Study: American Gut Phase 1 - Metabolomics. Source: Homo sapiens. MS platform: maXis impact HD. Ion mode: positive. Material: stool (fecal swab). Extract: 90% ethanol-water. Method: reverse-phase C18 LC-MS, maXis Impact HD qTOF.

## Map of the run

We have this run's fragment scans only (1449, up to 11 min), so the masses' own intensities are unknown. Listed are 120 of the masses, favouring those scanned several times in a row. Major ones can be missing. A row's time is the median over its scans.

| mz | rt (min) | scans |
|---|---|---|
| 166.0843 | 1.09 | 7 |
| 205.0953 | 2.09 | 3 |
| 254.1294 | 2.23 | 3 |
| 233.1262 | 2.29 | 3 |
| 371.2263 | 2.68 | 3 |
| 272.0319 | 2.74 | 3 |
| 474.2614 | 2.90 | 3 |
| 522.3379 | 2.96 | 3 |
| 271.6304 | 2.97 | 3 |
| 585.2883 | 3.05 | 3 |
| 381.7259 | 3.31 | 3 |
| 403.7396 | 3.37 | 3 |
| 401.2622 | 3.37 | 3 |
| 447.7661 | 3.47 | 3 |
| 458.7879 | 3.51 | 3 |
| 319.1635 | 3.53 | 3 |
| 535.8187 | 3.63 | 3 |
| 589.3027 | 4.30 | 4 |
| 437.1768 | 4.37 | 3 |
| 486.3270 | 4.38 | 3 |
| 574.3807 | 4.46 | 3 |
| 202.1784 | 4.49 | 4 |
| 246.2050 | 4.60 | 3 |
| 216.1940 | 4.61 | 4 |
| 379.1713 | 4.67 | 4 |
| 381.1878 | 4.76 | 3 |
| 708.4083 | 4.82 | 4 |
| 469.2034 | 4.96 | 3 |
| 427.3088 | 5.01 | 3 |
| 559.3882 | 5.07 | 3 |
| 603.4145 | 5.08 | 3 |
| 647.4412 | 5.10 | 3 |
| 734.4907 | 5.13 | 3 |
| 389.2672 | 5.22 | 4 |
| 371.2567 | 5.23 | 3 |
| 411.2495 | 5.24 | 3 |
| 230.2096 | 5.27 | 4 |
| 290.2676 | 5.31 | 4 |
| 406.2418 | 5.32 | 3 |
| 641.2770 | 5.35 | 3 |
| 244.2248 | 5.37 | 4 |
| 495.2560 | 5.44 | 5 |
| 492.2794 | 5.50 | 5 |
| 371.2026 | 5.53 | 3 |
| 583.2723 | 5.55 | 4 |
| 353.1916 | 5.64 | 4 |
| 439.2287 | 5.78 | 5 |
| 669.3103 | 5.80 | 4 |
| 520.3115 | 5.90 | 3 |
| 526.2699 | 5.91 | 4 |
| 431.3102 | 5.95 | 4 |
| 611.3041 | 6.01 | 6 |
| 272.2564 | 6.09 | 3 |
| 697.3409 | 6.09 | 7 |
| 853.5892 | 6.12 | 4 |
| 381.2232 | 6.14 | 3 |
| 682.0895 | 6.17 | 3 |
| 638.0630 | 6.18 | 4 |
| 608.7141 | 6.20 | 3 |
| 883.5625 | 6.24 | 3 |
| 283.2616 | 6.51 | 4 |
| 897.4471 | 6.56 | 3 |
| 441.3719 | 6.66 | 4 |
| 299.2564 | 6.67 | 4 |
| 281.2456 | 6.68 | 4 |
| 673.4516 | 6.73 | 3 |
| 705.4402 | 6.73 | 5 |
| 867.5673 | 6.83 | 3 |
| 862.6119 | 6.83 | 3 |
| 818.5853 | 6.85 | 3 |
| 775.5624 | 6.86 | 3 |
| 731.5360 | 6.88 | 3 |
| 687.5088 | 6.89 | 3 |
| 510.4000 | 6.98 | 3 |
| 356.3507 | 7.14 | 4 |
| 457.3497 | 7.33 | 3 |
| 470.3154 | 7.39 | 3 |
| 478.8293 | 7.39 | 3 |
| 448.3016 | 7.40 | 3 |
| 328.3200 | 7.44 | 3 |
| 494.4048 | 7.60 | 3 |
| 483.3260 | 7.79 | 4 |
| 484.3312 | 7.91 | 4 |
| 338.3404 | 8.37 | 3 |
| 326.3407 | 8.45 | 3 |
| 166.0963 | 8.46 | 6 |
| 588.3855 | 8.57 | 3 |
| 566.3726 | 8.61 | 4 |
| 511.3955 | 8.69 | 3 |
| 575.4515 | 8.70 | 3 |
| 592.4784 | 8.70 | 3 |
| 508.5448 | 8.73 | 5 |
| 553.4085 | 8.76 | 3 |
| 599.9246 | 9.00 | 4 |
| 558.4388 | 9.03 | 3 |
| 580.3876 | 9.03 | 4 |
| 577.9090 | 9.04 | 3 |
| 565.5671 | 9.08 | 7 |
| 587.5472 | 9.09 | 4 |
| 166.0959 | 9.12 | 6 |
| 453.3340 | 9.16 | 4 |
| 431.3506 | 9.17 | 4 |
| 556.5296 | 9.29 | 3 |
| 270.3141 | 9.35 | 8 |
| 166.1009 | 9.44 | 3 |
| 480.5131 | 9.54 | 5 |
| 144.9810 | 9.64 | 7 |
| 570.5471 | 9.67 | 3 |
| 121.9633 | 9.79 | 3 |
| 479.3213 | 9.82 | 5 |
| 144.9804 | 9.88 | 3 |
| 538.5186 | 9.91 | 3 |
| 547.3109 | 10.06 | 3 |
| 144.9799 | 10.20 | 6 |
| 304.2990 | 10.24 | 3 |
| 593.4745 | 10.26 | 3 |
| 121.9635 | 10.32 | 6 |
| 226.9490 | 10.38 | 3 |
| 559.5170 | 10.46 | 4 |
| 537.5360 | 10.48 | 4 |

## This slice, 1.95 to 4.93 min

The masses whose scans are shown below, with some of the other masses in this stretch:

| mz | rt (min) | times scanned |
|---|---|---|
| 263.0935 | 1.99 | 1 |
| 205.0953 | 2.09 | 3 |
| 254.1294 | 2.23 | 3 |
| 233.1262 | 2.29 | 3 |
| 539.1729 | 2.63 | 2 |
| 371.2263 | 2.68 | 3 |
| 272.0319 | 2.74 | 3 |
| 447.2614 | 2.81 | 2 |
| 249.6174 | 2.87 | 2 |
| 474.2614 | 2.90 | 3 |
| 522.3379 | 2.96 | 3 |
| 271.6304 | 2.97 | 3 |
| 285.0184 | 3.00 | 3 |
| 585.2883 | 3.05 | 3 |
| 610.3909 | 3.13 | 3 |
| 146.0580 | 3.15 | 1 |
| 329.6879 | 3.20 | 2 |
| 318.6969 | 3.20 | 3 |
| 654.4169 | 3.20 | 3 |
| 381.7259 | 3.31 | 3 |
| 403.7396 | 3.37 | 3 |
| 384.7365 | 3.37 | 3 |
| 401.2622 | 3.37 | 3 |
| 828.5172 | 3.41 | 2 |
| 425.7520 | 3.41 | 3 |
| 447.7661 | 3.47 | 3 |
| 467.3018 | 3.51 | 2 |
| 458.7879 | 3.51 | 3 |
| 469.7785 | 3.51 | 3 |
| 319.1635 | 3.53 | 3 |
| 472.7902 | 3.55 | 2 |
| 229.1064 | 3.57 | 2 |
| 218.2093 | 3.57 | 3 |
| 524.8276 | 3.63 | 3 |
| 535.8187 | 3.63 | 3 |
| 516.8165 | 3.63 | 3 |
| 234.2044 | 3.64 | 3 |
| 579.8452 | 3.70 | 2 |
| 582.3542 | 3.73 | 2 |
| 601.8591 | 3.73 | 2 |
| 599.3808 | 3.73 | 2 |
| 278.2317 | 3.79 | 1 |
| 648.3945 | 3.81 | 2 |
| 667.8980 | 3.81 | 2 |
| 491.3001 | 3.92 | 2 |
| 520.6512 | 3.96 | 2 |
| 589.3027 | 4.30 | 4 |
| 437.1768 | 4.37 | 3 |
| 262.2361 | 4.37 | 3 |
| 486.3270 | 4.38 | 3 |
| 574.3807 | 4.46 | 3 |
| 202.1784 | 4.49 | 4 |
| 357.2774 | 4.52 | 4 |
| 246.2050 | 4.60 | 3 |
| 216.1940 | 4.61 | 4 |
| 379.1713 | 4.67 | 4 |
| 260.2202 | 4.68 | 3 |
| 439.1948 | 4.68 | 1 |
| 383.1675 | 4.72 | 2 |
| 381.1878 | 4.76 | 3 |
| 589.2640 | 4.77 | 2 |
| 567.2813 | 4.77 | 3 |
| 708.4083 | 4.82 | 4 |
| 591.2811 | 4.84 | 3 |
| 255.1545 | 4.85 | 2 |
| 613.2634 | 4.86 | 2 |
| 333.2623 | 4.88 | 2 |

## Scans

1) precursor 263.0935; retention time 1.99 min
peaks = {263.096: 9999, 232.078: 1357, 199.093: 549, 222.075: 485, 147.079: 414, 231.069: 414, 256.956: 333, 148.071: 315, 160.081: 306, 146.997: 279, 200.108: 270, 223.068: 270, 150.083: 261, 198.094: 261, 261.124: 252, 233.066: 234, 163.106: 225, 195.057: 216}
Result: Unknown.

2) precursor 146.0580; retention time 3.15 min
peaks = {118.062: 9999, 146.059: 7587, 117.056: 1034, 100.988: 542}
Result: Composition C9H8NO+; not identified further.

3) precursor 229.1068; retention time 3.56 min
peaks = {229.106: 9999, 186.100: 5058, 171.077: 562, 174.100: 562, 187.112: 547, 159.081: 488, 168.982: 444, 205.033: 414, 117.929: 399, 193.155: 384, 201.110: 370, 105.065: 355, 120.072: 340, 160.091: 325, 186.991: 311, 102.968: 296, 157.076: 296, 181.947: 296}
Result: Mass differences fit HNCO to 186.100. By mass alone: 157.076 C10H9N2+, 105.065 C3H9N2O2+.

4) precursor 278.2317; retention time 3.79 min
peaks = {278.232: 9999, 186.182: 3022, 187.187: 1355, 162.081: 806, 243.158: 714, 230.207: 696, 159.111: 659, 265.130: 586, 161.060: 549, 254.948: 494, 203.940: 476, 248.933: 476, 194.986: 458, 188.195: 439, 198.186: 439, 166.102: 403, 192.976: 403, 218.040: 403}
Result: Best ion formula, uncertain: C14H32NO4+. This scan alone may not settle the call.

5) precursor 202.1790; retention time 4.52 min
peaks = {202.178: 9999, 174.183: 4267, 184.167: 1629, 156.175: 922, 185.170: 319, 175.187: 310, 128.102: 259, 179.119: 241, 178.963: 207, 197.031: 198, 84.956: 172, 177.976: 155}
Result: Mass differences fit H2O to 184.167, CO to 174.183. By mass alone: 156.175 C10H22N+.

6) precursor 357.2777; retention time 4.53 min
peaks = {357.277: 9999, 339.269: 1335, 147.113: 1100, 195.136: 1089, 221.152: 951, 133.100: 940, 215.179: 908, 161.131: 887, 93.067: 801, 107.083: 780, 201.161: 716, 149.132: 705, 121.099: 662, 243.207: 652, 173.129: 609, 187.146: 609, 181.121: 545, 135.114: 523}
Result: Composition C24H37O2+; not identified further.

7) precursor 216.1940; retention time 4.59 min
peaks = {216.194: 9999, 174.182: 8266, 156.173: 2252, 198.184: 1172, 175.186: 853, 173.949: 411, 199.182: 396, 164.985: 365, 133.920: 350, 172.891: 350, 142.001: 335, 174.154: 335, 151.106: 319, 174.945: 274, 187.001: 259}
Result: Mass differences fit H2O to 198.184, C2H4O2 to 156.173. By mass alone: 156.173 C10H22N+.

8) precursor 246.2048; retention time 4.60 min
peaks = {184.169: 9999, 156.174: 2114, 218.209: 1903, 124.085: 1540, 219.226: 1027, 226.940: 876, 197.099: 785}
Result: C13H28NO3+; most likely C13H27NO3 as [M+H]+. No structure assigned. This scan alone may not settle the call.
Peak formulas, by exact mass: 184.169: C11H22NO+; 156.174: C10H22N+

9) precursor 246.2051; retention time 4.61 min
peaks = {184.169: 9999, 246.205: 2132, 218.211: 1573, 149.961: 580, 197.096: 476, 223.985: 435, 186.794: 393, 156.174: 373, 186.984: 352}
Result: C13H28NO3+; most likely C13H27NO3 as [M+H]+. No structure assigned.
Peak formulas, by exact mass: 246.205: C13H28NO3+ precursor; 218.211: C12H28NO2+; 184.169: C11H22NO+

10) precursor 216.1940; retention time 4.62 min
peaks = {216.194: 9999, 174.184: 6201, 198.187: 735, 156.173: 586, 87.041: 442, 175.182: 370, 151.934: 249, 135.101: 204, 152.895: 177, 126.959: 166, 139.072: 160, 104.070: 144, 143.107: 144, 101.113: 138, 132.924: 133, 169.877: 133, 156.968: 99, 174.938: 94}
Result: Mass differences fit C2H2O to 174.184. By mass alone: 174.184 C10H24NO+.

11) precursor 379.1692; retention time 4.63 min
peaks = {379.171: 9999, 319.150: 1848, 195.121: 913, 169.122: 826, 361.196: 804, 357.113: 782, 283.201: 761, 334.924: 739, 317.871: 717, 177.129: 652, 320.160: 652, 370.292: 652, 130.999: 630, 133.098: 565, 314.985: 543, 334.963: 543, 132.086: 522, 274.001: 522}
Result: Best ion formula, uncertain: C21H25F2O4+. This scan alone may not settle the call.

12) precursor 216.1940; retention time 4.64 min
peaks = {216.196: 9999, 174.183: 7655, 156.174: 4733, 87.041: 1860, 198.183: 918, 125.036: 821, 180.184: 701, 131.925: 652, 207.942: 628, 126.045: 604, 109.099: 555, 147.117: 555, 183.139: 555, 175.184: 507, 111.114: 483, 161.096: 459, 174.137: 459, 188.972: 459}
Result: Mass differences fit H2O to 198.183, C2H2O to 174.183. By mass alone: 156.174 C10H22N+.

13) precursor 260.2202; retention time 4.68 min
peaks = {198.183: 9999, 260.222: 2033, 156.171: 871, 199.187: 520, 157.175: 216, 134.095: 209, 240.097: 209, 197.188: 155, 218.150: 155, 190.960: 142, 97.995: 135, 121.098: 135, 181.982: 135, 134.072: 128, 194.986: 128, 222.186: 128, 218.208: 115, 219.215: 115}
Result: Best ion formula, uncertain: C14H30NO3+. This scan alone may not settle the call. Some main peaks are unassigned, so the spectrum may be mixed.

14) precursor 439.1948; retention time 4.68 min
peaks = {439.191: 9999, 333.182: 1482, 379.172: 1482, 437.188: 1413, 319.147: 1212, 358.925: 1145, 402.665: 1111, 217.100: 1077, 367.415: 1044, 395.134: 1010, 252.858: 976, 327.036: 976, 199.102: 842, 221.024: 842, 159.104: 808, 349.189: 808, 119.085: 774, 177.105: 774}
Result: Best ion formula, uncertain: C20H32NaO9+. This scan alone may not settle the call.

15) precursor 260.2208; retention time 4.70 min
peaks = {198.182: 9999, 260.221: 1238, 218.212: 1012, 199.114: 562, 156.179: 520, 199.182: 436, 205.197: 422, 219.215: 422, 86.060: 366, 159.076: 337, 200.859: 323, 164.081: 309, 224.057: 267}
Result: Best ion formula, uncertain: C14H30NO3+. This scan alone may not settle the call. Some main peaks are unassigned, so the spectrum may be mixed.

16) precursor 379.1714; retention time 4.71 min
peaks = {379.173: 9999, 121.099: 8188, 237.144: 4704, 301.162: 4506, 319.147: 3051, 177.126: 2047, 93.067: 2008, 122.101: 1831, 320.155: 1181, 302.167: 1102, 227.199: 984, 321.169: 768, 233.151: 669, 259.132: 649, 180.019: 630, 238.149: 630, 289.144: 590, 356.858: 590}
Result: C18H28NaO7+; most likely C18H28O7 as [M+Na]+. No structure assigned.

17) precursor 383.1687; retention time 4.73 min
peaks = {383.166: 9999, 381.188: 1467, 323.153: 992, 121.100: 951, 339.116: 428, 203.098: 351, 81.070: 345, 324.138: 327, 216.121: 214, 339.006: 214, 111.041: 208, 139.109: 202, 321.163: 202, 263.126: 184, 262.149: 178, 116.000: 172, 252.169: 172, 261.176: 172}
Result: Best ion formula, uncertain: C17H28NaO8+. This scan alone may not settle the call.

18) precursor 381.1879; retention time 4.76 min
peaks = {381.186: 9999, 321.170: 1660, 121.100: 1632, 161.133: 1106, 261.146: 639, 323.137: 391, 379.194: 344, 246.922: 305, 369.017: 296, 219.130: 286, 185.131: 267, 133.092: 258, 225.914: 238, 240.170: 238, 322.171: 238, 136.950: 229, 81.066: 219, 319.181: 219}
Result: Best ion formula, uncertain: C18H30NaO7+.

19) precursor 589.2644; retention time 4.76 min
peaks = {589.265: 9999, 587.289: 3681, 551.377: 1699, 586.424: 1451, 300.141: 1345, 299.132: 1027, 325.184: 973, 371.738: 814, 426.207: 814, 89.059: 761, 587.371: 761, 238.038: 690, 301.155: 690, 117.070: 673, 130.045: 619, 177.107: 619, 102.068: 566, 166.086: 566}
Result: By mass alone: 117.070 C9H9+, 89.059 C4H9O2+. Commonly read as 89.059 (polyethylene glycol unit), though other structures fit.

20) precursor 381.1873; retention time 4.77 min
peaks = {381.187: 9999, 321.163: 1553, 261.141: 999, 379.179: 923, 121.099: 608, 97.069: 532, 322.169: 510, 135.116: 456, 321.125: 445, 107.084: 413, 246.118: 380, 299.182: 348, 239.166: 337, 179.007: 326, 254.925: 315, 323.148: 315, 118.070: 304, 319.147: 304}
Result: Best ion formula, uncertain: C18H30NaO7+. This scan alone may not settle the call.

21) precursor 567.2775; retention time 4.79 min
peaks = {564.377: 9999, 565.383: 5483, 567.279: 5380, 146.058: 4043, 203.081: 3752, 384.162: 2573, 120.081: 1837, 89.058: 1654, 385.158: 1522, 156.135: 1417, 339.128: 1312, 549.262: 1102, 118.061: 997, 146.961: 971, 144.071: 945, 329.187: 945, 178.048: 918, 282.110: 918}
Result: By mass alone: 120.081 C8H10N+. Commonly read as 120.081 (phenylalanine immonium), though other structures fit.

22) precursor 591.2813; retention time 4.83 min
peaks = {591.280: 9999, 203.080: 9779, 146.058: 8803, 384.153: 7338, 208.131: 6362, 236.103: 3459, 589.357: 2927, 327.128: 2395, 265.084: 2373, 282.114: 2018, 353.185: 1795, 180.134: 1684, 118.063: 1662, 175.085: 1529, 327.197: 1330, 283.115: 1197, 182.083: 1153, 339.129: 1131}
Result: Best ion formula, uncertain: C32H39N4O7+.
Peak formulas, by exact mass: 591.280: C32H39N4O7+ precursor; 384.153: C20H22N3O5+; 353.185: C21H25N2O3+; 339.129: C14H19N4O6+; 327.128: C13H19N4O6+; 283.115: C12H17N3O5+•; 282.114: C20H14N2+•; 236.103: C11H14N3O3+; 182.083: C12H10N2+•; 180.134: C6H18N3O3+

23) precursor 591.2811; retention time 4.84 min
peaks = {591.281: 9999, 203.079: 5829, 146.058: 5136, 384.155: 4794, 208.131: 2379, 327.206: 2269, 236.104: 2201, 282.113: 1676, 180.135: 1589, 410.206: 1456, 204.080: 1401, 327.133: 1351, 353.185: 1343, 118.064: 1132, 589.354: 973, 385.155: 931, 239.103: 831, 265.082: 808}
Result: Best ion formula, uncertain: C32H39N4O7+.
Peak formulas, by exact mass: 591.281: C32H39N4O7+ precursor; 410.206: C23H28N3O4+; 384.155: C20H22N3O5+; 353.185: C21H25N2O3+; 327.206: C20H27N2O2+; 327.133: C18H19N2O4+; 282.113: C17H16NO3+; 265.082: C12H13N2O5+; 239.103: C11H15N2O4+; 180.135: C6H18N3O3+; 118.064: C8H8N+

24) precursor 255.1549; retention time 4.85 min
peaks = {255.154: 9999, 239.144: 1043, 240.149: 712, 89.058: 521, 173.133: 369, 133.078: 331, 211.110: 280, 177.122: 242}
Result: Best ion formula, uncertain: C12H24NaO4+. This scan alone may not settle the call.

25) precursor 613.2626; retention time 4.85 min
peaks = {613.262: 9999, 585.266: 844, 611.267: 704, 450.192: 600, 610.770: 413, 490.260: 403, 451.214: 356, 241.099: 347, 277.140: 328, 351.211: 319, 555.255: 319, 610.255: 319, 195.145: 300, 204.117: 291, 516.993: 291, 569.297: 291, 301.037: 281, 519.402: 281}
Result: Mass differences fit CO to 585.266.

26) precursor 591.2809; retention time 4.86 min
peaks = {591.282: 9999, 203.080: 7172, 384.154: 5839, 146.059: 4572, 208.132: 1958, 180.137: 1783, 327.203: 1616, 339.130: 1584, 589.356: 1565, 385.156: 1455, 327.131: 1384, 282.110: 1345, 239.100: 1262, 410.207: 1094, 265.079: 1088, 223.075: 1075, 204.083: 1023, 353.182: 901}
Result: Best ion formula, uncertain: C32H39N4O7+.
Peak formulas, by exact mass: 591.282: C32H39N4O7+ precursor; 410.207: C23H28N3O4+; 384.154: C20H22N3O5+; 353.182: C16H25N4O5+; 265.079: C7H13N4O7+; 223.075: C15H11O2+; 208.132: C12H18NO2+; 180.137: C11H18NO+

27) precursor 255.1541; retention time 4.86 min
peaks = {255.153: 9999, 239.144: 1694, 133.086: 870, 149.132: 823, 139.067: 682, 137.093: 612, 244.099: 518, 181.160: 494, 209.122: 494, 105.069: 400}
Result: Unknown.

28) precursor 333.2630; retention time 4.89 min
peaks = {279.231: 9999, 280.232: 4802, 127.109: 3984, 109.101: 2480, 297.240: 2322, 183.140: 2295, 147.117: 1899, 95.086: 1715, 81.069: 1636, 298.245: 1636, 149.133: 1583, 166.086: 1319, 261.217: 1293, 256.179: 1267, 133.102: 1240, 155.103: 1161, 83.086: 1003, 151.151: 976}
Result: Best ion formula, uncertain: C18H37O5+.
Peak formulas, by exact mass: 297.240: C18H33O3+; 279.231: C18H31O2+; 149.133: C11H17+; 147.117: C11H15+; 133.102: C10H13+; 109.101: C8H13+; 95.086: C7H11+; 83.086: C6H11+; 81.069: C6H9+

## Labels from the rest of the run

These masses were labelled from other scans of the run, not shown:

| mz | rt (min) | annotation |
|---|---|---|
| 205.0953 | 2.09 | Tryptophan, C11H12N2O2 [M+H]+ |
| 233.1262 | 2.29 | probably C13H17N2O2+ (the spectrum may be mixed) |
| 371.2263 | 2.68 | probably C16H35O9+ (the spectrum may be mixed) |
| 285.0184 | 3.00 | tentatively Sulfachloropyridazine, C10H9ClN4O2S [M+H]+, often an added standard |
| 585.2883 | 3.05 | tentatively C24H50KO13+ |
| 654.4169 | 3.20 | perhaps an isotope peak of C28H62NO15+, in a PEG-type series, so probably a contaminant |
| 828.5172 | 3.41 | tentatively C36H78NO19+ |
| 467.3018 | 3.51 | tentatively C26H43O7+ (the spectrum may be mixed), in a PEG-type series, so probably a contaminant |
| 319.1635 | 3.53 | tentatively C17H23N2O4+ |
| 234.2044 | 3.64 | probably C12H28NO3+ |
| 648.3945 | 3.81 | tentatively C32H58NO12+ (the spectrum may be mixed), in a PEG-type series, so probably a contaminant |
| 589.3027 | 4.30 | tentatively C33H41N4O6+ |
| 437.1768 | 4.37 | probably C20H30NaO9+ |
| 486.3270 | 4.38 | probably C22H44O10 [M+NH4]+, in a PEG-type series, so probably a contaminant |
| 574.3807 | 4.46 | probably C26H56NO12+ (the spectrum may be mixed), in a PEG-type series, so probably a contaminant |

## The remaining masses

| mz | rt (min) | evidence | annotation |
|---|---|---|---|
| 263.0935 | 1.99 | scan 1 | unknown |
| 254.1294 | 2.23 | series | likely an ethoxylated polymer, one of a series with steps of C2H4O |
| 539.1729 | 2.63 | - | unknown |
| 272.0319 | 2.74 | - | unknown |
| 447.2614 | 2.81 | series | likely an ethoxylated polymer, one of a series with steps of C2H4O |
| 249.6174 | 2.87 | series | likely an ethoxylated polymer, one of a series with steps of C2H4O |
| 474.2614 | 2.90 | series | likely an ethoxylated polymer, one of a series with steps of C2H4O |
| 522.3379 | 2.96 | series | likely an ethoxylated polymer, one of a series with steps of C2H4O |
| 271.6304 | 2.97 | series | likely an ethoxylated polymer, one of a series with steps of C2H4O |
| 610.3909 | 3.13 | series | likely an ethoxylated polymer, one of a series with steps of C2H4O |
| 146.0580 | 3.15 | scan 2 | probably C9H8NO+ |
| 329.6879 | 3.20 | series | likely an ethoxylated polymer, one of a series with steps of C2H4O |
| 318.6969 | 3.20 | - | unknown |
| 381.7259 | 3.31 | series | likely an ethoxylated polymer, one of a series with steps of C2H4O |
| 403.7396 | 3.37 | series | likely an ethoxylated polymer, one of a series with steps of C2H4O |
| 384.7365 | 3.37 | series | likely an ethoxylated polymer, one of a series with steps of C2H4O |
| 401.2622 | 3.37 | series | likely an ethoxylated polymer, one of a series with steps of C2H4O |
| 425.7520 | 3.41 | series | likely an ethoxylated polymer, one of a series with steps of C2H4O |
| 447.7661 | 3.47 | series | likely an ethoxylated polymer, one of a series with steps of C2H4O |
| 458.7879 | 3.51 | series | likely an ethoxylated polymer, one of a series with steps of C2H4O |
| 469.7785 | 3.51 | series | likely an ethoxylated polymer, one of a series with steps of C2H4O |
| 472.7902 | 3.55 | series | likely an ethoxylated polymer, one of a series with steps of C2H4O |
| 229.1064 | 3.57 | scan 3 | unknown |
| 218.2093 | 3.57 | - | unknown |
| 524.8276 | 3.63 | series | likely an ethoxylated polymer, one of a series with steps of C2H4O |
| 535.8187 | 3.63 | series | likely an ethoxylated polymer, one of a series with steps of C2H4O |
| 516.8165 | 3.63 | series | likely an ethoxylated polymer, one of a series with steps of C2H4O |
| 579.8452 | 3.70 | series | likely an ethoxylated polymer, one of a series with steps of C2H4O |
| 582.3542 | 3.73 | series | likely an ethoxylated polymer, one of a series with steps of C2H4O |
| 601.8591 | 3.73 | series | likely an ethoxylated polymer, one of a series with steps of C2H4O |
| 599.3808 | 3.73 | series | likely an ethoxylated polymer, one of a series with steps of C2H4O |
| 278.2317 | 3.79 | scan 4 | tentatively C14H32NO4+ |
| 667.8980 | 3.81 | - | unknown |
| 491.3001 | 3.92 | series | likely an ethoxylated polymer, one of a series with steps of C2H4O |
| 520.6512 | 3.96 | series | likely an ethoxylated polymer, one of a series with steps of C2H4O |
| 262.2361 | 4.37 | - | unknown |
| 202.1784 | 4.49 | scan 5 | unknown |
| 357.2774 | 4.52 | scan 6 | probably C24H37O2+ |
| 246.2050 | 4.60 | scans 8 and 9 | probably C13H27NO3 [M+H]+ |
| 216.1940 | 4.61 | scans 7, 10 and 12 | unknown |
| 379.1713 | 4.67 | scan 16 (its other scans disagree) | probably C18H28O7 [M+Na]+ |
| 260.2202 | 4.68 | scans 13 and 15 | tentatively C14H30NO3+ (the spectrum may be mixed) |
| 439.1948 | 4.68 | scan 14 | tentatively C20H32NaO9+ |
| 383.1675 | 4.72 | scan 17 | tentatively C17H28NaO8+ |
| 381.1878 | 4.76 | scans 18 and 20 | tentatively C18H30NaO7+ |
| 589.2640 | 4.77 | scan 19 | unknown |
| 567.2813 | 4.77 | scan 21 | unknown |
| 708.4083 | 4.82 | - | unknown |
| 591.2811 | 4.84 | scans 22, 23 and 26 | tentatively C32H39N4O7+ |
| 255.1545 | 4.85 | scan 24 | tentatively C12H24NaO4+ |
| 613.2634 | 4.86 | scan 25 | unknown |
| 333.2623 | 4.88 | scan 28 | tentatively C18H37O5+ |